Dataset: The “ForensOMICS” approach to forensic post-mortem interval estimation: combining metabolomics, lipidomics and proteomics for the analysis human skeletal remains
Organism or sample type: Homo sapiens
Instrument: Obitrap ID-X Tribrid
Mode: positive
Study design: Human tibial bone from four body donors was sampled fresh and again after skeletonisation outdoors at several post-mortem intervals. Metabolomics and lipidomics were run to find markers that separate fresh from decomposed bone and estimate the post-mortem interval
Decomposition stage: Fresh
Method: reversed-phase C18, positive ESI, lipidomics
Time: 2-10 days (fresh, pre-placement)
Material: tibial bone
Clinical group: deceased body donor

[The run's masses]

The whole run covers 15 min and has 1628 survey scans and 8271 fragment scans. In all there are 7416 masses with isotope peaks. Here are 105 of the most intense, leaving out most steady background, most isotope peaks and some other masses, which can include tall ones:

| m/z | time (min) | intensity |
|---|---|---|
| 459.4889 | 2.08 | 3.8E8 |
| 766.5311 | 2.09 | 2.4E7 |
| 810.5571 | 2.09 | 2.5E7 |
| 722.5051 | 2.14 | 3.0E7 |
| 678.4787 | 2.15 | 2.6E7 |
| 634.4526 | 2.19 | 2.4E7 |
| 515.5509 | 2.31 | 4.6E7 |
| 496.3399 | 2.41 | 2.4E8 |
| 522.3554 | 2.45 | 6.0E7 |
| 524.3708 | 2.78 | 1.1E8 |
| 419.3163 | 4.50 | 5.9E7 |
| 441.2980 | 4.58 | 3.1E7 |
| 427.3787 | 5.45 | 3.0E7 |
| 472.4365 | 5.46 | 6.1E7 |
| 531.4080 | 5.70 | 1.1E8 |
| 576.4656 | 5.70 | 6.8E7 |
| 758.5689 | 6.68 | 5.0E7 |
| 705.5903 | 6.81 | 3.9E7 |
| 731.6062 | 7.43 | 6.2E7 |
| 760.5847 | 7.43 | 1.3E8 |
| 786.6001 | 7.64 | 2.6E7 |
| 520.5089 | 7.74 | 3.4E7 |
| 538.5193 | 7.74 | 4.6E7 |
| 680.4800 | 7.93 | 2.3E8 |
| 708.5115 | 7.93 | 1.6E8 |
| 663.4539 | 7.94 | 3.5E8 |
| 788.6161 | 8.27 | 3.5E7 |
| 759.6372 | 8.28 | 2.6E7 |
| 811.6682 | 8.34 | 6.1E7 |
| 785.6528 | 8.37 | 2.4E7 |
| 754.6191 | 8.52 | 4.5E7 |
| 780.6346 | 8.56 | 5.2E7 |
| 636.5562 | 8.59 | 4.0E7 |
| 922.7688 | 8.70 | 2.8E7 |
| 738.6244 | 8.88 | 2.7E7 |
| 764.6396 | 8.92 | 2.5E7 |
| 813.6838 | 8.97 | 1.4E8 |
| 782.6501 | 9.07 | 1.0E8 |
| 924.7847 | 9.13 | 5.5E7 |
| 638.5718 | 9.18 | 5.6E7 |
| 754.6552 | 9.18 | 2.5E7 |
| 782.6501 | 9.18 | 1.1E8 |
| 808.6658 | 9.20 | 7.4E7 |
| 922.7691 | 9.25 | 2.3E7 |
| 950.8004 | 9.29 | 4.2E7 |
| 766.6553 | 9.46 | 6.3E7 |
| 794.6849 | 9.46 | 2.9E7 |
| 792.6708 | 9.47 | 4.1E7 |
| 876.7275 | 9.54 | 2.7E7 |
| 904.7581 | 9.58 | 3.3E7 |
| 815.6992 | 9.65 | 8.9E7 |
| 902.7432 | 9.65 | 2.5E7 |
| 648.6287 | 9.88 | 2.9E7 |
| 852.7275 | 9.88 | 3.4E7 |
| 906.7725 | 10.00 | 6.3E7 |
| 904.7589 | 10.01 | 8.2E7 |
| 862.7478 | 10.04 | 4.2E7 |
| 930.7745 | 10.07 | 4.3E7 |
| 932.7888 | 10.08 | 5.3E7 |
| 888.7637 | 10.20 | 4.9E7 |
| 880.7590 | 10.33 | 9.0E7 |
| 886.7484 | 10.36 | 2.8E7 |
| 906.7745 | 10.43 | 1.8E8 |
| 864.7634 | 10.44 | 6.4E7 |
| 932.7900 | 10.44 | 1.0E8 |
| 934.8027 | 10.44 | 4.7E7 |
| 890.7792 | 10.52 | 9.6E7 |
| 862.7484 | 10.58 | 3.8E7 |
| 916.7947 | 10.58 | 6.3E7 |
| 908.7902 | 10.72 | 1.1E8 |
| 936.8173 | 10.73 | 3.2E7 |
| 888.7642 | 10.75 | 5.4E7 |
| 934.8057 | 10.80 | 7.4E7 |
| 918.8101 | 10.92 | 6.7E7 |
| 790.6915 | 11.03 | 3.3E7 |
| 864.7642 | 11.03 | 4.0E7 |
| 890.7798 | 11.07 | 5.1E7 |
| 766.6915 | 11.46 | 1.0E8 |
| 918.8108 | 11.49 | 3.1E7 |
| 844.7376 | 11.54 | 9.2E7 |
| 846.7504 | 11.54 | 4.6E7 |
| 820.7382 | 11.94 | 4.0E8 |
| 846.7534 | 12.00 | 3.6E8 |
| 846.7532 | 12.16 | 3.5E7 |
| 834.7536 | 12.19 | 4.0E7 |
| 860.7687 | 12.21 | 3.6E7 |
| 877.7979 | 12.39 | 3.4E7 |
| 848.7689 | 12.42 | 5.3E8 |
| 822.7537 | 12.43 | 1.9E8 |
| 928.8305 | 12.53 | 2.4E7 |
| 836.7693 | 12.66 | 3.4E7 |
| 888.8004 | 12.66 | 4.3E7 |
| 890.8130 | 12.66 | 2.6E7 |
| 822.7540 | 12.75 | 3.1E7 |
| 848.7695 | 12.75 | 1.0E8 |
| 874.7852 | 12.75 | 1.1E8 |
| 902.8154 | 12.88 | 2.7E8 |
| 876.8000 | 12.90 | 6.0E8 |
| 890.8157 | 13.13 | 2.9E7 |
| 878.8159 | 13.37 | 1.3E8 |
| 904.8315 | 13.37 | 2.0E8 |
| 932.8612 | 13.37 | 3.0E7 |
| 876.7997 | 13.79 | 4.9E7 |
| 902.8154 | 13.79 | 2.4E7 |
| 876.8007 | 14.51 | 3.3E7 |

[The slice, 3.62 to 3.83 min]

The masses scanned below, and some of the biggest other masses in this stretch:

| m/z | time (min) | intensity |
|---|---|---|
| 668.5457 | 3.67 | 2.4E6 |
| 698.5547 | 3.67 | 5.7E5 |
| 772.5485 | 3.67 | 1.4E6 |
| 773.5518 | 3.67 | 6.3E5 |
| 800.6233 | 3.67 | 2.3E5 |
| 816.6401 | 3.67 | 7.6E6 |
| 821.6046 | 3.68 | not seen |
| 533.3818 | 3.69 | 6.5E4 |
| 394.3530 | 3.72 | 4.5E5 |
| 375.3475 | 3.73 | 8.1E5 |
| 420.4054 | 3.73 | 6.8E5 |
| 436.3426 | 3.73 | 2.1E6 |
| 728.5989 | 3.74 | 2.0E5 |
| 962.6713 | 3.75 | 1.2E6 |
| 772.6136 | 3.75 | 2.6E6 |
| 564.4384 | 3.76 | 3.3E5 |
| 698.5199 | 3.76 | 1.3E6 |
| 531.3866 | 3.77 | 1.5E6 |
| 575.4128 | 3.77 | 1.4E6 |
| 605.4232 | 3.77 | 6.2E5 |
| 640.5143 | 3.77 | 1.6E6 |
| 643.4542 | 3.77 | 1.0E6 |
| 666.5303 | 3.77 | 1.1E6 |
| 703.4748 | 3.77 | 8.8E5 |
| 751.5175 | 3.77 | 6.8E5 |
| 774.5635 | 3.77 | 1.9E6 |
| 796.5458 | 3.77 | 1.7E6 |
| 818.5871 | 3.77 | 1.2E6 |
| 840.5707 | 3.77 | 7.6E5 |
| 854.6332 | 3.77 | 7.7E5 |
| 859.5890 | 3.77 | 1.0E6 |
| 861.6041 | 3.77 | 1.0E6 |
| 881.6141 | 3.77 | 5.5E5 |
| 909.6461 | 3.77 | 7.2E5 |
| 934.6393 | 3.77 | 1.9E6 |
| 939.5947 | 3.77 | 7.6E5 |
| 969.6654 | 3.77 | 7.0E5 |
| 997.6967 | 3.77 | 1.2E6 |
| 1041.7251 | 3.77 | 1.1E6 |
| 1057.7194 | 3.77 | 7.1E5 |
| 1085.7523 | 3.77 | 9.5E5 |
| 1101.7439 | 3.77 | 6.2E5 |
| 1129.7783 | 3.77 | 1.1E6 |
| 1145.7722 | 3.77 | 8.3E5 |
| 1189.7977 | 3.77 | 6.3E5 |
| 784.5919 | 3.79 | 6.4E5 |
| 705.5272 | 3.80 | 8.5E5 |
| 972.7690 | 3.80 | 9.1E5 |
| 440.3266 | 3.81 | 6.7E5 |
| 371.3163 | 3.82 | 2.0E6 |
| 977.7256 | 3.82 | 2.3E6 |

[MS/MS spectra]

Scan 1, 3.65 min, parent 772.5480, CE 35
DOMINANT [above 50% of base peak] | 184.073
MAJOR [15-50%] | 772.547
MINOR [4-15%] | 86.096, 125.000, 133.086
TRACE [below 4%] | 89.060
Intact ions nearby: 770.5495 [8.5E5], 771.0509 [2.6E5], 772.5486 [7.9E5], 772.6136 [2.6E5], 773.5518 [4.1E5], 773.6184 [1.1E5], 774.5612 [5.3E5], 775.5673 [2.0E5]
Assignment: Probably PC 34:3;O, C42H78NO9P, as [M+H]+. Confidence 0.86.
Peaks:
- 772.547: precursor
- 184.073: C5H15NO4P+
- 125.000: C2H6O4P+
- 86.096: C5H12N+

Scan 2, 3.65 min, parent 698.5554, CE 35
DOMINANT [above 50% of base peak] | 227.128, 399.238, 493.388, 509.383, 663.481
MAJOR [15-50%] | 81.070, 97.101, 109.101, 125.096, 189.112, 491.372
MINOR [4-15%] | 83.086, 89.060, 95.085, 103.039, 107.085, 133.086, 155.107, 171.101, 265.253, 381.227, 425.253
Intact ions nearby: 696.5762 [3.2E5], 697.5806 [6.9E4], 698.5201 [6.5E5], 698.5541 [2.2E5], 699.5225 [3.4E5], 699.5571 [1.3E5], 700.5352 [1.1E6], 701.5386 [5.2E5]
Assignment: Low-mass fragments fit 171.101 C9H15O3+, 155.107 C9H15O2+, 125.096 C8H13O+, 109.101 C8H13+, 107.085 C8H11+, 103.039 C4H7O3+, 97.101 C7H13+, 95.085 C7H11+, 89.060 C4H9O2+, 83.086 C6H11+, 81.070 C6H9+. The spectrum may be mixed.

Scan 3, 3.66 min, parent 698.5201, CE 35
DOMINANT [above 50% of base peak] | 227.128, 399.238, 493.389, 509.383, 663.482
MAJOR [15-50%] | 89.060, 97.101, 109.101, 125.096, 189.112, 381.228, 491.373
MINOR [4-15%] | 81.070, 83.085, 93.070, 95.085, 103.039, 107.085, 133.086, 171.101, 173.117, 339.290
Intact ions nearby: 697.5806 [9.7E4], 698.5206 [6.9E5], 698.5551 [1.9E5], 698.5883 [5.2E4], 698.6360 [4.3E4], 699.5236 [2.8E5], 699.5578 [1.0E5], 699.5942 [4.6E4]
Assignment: Tentative composition C39H72NO9+.
Peaks:
- 663.482: C39H67O8+ loss of H2O + NH3
- 509.383: C30H53O6+
- 493.389: C30H53O5+
- 491.373: C30H51O5+
- 399.238: C21H35O7+
- 381.228: C24H31NO3+•
- 339.290: C21H39O3+
- 227.128: C12H19O4+
- 189.112: C9H17O4+
- 173.117: C9H17O3+
- 171.101: C9H15O3+
- 125.096: C8H13O+
- 109.101: C8H13+
- 107.085: C8H11+
- 103.039: C4H7O3+
- 97.101: C7H13+
- 95.085: C7H11+
- 93.070: C7H9+
- 83.085: C6H11+
- 81.070: C6H9+

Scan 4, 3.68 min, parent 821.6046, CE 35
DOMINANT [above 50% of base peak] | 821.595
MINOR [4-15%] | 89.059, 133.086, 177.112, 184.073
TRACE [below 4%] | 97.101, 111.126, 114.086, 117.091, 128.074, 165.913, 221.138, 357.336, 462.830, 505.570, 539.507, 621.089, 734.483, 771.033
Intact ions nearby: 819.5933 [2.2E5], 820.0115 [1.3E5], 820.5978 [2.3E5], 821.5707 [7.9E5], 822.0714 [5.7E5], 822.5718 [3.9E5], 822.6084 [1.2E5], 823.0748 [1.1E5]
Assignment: Low-mass fragments fit 117.091 C6H13O2+, 97.101 C7H13+, 89.059 C4H9O2+.

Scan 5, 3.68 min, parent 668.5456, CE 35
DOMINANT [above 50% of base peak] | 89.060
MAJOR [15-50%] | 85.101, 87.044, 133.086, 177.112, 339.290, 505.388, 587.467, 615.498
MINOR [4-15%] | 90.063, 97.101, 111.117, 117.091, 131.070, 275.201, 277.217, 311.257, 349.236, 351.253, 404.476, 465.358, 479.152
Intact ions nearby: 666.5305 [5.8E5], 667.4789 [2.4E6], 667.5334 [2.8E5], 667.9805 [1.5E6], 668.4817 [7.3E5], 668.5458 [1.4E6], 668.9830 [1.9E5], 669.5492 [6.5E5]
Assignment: C39H74NO7+; most likely C39H70O7 as [M+NH4]+. No structure assigned. Confidence 0.82. The spectrum may be mixed.
Peaks:
- 615.498: C39H67O5+ loss of 2 H2O + NH3
- 587.467: C37H63O5+
- 465.358: C28H49O5+
- 351.253: C21H35O4+
- 349.236: C21H33O4+
- 339.290: C21H39O3+
- 311.257: C19H35O3+
- 275.201: C18H27O2+
- 131.070: C6H11O3+
- 117.091: C6H13O2+
- 111.117: C8H15+
- 97.101: C7H13+
- 87.044: C4H7O2+
- 85.101: C6H13+

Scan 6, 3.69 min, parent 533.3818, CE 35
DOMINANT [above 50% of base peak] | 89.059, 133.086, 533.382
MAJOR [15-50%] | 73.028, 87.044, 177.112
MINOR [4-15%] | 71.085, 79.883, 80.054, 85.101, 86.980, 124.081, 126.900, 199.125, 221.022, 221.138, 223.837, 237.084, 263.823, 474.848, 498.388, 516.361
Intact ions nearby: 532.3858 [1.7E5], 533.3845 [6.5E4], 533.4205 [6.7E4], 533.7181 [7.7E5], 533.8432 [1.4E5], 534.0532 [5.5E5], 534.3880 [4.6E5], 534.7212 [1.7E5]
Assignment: Low-mass fragments fit 89.059 C4H9O2+, 87.044 C4H7O2+, 85.101 C6H13+, 73.028 C3H5O2+, 71.085 C5H11+. The spectrum may be mixed.

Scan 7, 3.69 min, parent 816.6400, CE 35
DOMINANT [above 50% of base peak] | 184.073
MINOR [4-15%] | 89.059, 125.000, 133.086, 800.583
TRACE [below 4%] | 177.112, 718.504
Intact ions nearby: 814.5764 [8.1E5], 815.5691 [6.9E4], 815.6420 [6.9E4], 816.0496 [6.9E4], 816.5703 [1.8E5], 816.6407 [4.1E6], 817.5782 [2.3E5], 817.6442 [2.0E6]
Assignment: Low-mass fragments fit 89.059 C4H9O2+.

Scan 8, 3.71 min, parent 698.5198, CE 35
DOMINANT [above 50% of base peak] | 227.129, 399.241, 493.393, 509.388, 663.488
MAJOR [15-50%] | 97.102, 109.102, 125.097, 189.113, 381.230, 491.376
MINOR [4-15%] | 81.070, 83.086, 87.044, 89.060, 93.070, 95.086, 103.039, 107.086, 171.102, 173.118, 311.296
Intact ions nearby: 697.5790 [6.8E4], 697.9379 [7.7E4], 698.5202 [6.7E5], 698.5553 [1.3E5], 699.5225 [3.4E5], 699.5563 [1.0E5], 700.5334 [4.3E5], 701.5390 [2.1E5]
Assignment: Tentative composition C39H72NO9+.

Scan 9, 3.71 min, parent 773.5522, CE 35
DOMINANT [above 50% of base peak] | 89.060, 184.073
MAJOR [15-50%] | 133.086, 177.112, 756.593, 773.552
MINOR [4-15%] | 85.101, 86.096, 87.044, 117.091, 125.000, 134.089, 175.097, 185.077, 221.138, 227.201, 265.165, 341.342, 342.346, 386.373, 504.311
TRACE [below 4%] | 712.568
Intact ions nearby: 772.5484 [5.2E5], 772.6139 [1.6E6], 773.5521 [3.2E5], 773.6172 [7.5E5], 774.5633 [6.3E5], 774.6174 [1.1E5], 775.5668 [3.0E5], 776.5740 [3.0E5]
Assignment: Probably PC 34:3;O, C42H78NO9P, as [M+H]+. What was isolated is the M+1 isotope of that ion. Confidence 0.74. The spectrum may be mixed.

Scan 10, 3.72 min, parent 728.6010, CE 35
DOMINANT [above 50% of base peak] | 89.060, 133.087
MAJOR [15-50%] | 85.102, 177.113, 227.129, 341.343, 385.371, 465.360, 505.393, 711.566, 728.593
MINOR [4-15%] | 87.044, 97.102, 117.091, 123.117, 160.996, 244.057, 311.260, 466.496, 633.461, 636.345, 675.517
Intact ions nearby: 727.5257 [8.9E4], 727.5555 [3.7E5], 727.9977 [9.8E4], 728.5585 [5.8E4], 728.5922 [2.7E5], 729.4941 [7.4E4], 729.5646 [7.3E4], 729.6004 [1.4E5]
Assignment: Low-mass fragments fit 117.091 C6H13O2+, 97.102 C7H13+, 89.060 C4H9O2+, 87.044 C4H7O2+, 85.102 C6H13+.

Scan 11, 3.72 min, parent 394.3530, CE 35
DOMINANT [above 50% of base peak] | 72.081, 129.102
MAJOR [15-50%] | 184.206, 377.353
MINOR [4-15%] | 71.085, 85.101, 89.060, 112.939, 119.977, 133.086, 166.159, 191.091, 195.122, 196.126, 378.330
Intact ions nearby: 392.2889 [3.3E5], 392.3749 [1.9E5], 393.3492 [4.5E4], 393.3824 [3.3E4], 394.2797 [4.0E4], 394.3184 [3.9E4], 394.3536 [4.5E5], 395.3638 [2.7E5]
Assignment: Tentative composition C21H48NO5+. This spectrum alone may not be enough to confirm it. Confidence 0.58.
Peaks:
- 195.122: C8H19O5+
- 184.206: C12H26N+
- 166.159: C11H20N+
- 85.101: C6H13+
- 71.085: C5H11+

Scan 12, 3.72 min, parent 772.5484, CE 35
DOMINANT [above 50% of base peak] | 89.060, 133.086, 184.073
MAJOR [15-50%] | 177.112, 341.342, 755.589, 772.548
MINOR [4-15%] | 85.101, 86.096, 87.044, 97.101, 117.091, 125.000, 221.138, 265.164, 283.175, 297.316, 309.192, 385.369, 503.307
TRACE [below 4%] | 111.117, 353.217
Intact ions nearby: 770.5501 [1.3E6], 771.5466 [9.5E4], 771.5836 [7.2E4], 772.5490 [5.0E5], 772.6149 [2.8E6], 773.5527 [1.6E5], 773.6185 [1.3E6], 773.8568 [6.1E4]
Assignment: Probably PC 34:3;O, C42H78NO9P, as [M+H]+. This scan alone may not settle the call. Confidence 0.76. The spectrum may be mixed.
Peaks:
- 772.548: precursor
- 385.369: C27H47N+•
- 297.316: C20H41O+
- 265.164: C12H25O6+
- 184.073: C5H15NO4P+
- 125.000: C2H6O4P+
- 117.091: C6H13O2+
- 97.101: C7H13+
- 87.044: C4H7O2+
- 86.096: C5H12N+
- 85.101: C6H13+

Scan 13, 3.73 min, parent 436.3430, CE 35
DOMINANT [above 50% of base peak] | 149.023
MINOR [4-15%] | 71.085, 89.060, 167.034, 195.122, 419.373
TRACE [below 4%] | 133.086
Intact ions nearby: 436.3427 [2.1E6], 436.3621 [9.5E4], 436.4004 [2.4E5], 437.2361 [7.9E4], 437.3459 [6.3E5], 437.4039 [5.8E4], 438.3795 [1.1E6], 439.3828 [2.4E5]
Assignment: C26H46NO4+; most likely C26H42O4 as [M+NH4]+. No structure assigned. Confidence 0.80. Class: Benzene and substituted derivatives.
Peaks:
- 167.034: C8H7O4+
- 149.023: C8H5O3+
- 71.085: C5H11+
Candidates for C26H42O4 [M+NH4]+, with the chance of each:
- Dinonyl phthalate, CCCCCCCCCOC(=O)c1ccccc1C(=O)OCCCCCCCCC (10%)
- dinonan-2-yl benzene-1,3-dicarboxylate, CCCCCCCC(C)OC(=O)c1cccc(C(=O)OC(C)CCCCCCC)c1 (3%)
- Di(2,6-dimethyl-4-heptyl) phthalate, CC(C)CC(CC(C)C)OC(=O)c1ccccc1C(=O)OC(CC(C)C)CC(C)C (3%)
- other (84%)

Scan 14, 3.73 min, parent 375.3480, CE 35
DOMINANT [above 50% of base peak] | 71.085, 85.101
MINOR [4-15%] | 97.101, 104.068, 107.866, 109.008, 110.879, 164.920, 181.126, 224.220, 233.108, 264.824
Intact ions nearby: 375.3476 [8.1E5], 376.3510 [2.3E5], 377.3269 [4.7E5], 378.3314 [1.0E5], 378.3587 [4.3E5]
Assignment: Tentative composition C22H47O4+. This scan alone may not settle the call. Confidence 0.83.
Peaks:
- 97.101: C7H13+
- 85.101: C6H13+
- 71.085: C5H11+

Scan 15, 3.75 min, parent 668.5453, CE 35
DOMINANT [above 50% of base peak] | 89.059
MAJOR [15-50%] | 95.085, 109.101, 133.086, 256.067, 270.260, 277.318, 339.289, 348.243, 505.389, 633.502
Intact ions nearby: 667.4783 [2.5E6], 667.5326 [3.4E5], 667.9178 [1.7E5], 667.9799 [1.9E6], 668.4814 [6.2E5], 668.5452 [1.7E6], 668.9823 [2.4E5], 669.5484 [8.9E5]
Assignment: Tentative composition C39H74NO7+. Confidence 0.72. The spectrum may be mixed.
Peaks:
- 348.243: C25H32O+•
- 339.289: C21H39O3+
- 109.101: C8H13+
- 95.085: C7H11+
Candidates for C39H70O7 [M+NH4]+, with the chance of each:
- COCC(O)COCCOCCOCCOc1c(C)c(C)c2c(c1C)CCC(C)(CCCC(C)CCCC(C)CCCC(C)C)O2 (11%)
- calamistrin B, CCCCCCCCCCCCC(O)C1CCC(C(CC(O)CCCCCCCCCCCCC2=CC(C)OC2=O)OC(C)=O)O1 (5%)
- other (84%)

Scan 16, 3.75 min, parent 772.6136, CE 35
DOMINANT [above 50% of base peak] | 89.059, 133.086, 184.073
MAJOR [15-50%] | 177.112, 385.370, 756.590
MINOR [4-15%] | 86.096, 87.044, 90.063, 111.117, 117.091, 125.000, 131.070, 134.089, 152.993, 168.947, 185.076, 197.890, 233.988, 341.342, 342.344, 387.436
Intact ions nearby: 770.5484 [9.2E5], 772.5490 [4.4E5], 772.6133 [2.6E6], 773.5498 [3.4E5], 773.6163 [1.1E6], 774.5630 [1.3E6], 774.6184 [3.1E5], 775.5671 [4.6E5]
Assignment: Low-mass fragments fit 131.070 C6H11O3+, 117.091 C6H13O2+, 111.117 C8H15+, 89.059 C4H9O2+, 87.044 C4H7O2+, 86.096 C5H12N+.

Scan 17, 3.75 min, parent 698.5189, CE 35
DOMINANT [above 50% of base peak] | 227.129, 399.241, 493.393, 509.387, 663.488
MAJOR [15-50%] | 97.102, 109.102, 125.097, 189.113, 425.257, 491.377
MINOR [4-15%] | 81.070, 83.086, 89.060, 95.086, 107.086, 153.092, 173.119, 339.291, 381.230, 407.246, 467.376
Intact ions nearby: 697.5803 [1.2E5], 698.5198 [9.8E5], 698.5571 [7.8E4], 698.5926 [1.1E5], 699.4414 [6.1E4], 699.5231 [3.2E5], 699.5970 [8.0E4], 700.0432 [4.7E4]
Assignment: Tentative composition C39H72NO9+.

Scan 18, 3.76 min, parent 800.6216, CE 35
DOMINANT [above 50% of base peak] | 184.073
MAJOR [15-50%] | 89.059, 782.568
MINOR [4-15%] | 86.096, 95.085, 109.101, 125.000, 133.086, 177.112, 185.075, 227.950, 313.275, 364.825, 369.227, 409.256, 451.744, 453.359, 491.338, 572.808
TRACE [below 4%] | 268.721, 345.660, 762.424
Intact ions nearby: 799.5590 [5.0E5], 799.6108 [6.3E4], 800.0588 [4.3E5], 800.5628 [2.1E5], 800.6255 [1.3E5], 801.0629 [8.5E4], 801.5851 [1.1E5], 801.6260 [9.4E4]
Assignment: Low-mass fragments fit 95.085 C7H11+, 89.059 C4H9O2+, 86.096 C5H12N+. The spectrum may be mixed.

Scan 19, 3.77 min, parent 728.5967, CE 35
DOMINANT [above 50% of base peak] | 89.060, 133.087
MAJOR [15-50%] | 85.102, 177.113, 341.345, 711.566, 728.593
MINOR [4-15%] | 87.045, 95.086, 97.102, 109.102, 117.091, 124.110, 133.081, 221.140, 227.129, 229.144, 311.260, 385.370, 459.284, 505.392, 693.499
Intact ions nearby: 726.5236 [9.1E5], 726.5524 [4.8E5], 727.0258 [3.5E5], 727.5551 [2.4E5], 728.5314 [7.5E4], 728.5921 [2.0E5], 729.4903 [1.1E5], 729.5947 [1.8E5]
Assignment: Low-mass fragments fit 117.091 C6H13O2+, 109.102 C8H13+, 97.102 C7H13+, 95.086 C7H11+, 89.060 C4H9O2+, 87.045 C4H7O2+, 85.102 C6H13+.

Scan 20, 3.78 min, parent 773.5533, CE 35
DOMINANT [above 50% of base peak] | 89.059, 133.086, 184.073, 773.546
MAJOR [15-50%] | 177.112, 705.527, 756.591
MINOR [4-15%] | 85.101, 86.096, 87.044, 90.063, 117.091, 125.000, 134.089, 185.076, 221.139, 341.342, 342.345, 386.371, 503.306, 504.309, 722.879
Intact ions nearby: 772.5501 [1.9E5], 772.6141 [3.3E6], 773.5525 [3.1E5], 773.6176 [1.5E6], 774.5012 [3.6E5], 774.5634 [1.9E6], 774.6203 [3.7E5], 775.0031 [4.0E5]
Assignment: Tentatively the lipid PC 34:3;O (C42H78NO9P, [M+H]+). What was isolated is the M+1 isotope of that ion. Confidence 0.68. The spectrum may be mixed.

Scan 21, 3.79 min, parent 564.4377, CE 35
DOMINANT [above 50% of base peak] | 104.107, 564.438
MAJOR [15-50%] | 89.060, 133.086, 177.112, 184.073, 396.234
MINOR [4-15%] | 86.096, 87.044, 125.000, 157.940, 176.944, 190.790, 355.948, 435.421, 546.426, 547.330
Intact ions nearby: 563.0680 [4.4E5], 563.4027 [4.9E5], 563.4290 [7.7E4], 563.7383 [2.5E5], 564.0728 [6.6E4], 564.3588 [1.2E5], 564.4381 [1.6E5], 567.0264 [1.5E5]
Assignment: C30H63NO6P+; most likely C30H62NO6P as [M+H]+. No structure assigned. Confidence 0.88. Class: Glycerophospholipids. This scan alone may not settle the call. The spectrum may be mixed.
Peaks:
- 564.438: precursor
- 546.426: C30H61NO5P+ loss of H2O
- 184.073: C5H15NO4P+
- 125.000: C2H6O4P+
- 104.107: C5H14NO+
- 87.044: C4H7O2+
- 86.096: C5H12N+

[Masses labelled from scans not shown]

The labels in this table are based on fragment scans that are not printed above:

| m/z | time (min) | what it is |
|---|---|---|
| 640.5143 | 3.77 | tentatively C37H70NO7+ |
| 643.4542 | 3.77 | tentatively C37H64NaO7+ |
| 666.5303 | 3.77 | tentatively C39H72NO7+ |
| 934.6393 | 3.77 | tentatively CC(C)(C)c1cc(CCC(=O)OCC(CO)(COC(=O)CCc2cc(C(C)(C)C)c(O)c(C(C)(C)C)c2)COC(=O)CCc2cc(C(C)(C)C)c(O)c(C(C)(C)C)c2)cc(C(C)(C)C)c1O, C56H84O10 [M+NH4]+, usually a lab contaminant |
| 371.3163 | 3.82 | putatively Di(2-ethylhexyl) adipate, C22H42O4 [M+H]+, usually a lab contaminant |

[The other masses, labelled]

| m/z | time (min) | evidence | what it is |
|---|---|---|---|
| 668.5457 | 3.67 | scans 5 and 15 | probably C39H70O7 [M+NH4]+ (the spectrum may be mixed) |
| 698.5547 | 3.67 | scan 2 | not assigned |
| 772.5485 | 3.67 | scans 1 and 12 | likely PC 34:3;O, C42H78NO9P [M+H]+ |
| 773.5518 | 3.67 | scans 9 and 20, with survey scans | probably an isotope peak of 772.5485 |
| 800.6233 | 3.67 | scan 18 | not assigned |
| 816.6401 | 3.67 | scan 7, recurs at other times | not assigned (perhaps background, or a peak's tail) |
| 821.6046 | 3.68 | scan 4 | not assigned |
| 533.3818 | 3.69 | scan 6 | not assigned |
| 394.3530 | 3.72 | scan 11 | tentatively C21H48NO5+ |
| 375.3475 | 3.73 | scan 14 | tentatively C22H47O4+ |
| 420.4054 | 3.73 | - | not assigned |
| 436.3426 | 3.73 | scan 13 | probably C26H42O4 [M+NH4]+ |
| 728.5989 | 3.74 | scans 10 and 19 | not assigned |
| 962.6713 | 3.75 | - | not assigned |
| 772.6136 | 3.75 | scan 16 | not assigned |
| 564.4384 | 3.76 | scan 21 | probably C30H62NO6P [M+H]+ (the spectrum may be mixed) |
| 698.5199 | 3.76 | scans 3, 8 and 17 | tentatively C39H72NO9+ |
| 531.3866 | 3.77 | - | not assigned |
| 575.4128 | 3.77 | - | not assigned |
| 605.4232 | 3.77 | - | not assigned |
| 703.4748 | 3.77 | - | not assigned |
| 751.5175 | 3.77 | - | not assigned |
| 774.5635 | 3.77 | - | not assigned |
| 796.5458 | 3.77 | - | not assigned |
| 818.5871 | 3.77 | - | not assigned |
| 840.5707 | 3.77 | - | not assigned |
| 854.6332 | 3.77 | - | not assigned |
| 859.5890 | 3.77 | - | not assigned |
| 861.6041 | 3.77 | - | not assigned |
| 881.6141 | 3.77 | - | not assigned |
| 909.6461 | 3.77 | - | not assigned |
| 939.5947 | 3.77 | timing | probably [M+Na]+ of the molecule that gives 934.6393 (C56H84O10), usually a lab contaminant |
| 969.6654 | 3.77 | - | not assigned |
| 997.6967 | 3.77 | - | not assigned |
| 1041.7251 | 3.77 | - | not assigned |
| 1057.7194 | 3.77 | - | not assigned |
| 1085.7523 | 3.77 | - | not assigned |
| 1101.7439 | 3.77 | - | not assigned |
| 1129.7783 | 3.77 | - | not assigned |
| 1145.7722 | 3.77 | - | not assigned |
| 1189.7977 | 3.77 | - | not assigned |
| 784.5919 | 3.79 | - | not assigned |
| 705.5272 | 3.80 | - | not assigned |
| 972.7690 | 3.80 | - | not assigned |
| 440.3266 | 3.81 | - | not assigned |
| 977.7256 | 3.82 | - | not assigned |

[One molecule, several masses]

- At 3.77 min, 2 masses probably come from one molecule, tentatively CC(C)(C)c1cc(CCC(=O)OCC(CO)(COC(=O)CCc2cc(C(C)(C)C)c(O)c(C(C)(C)C)c2)COC(=O)CCc2cc(C(C)(C)C)c(O)c(C(C)(C)C)c2)cc(C(C)(C)C)c1O (C56H84O10), usually a lab contaminant: 934.6393 [M+NH4]+ and 939.5947 [M+Na]+.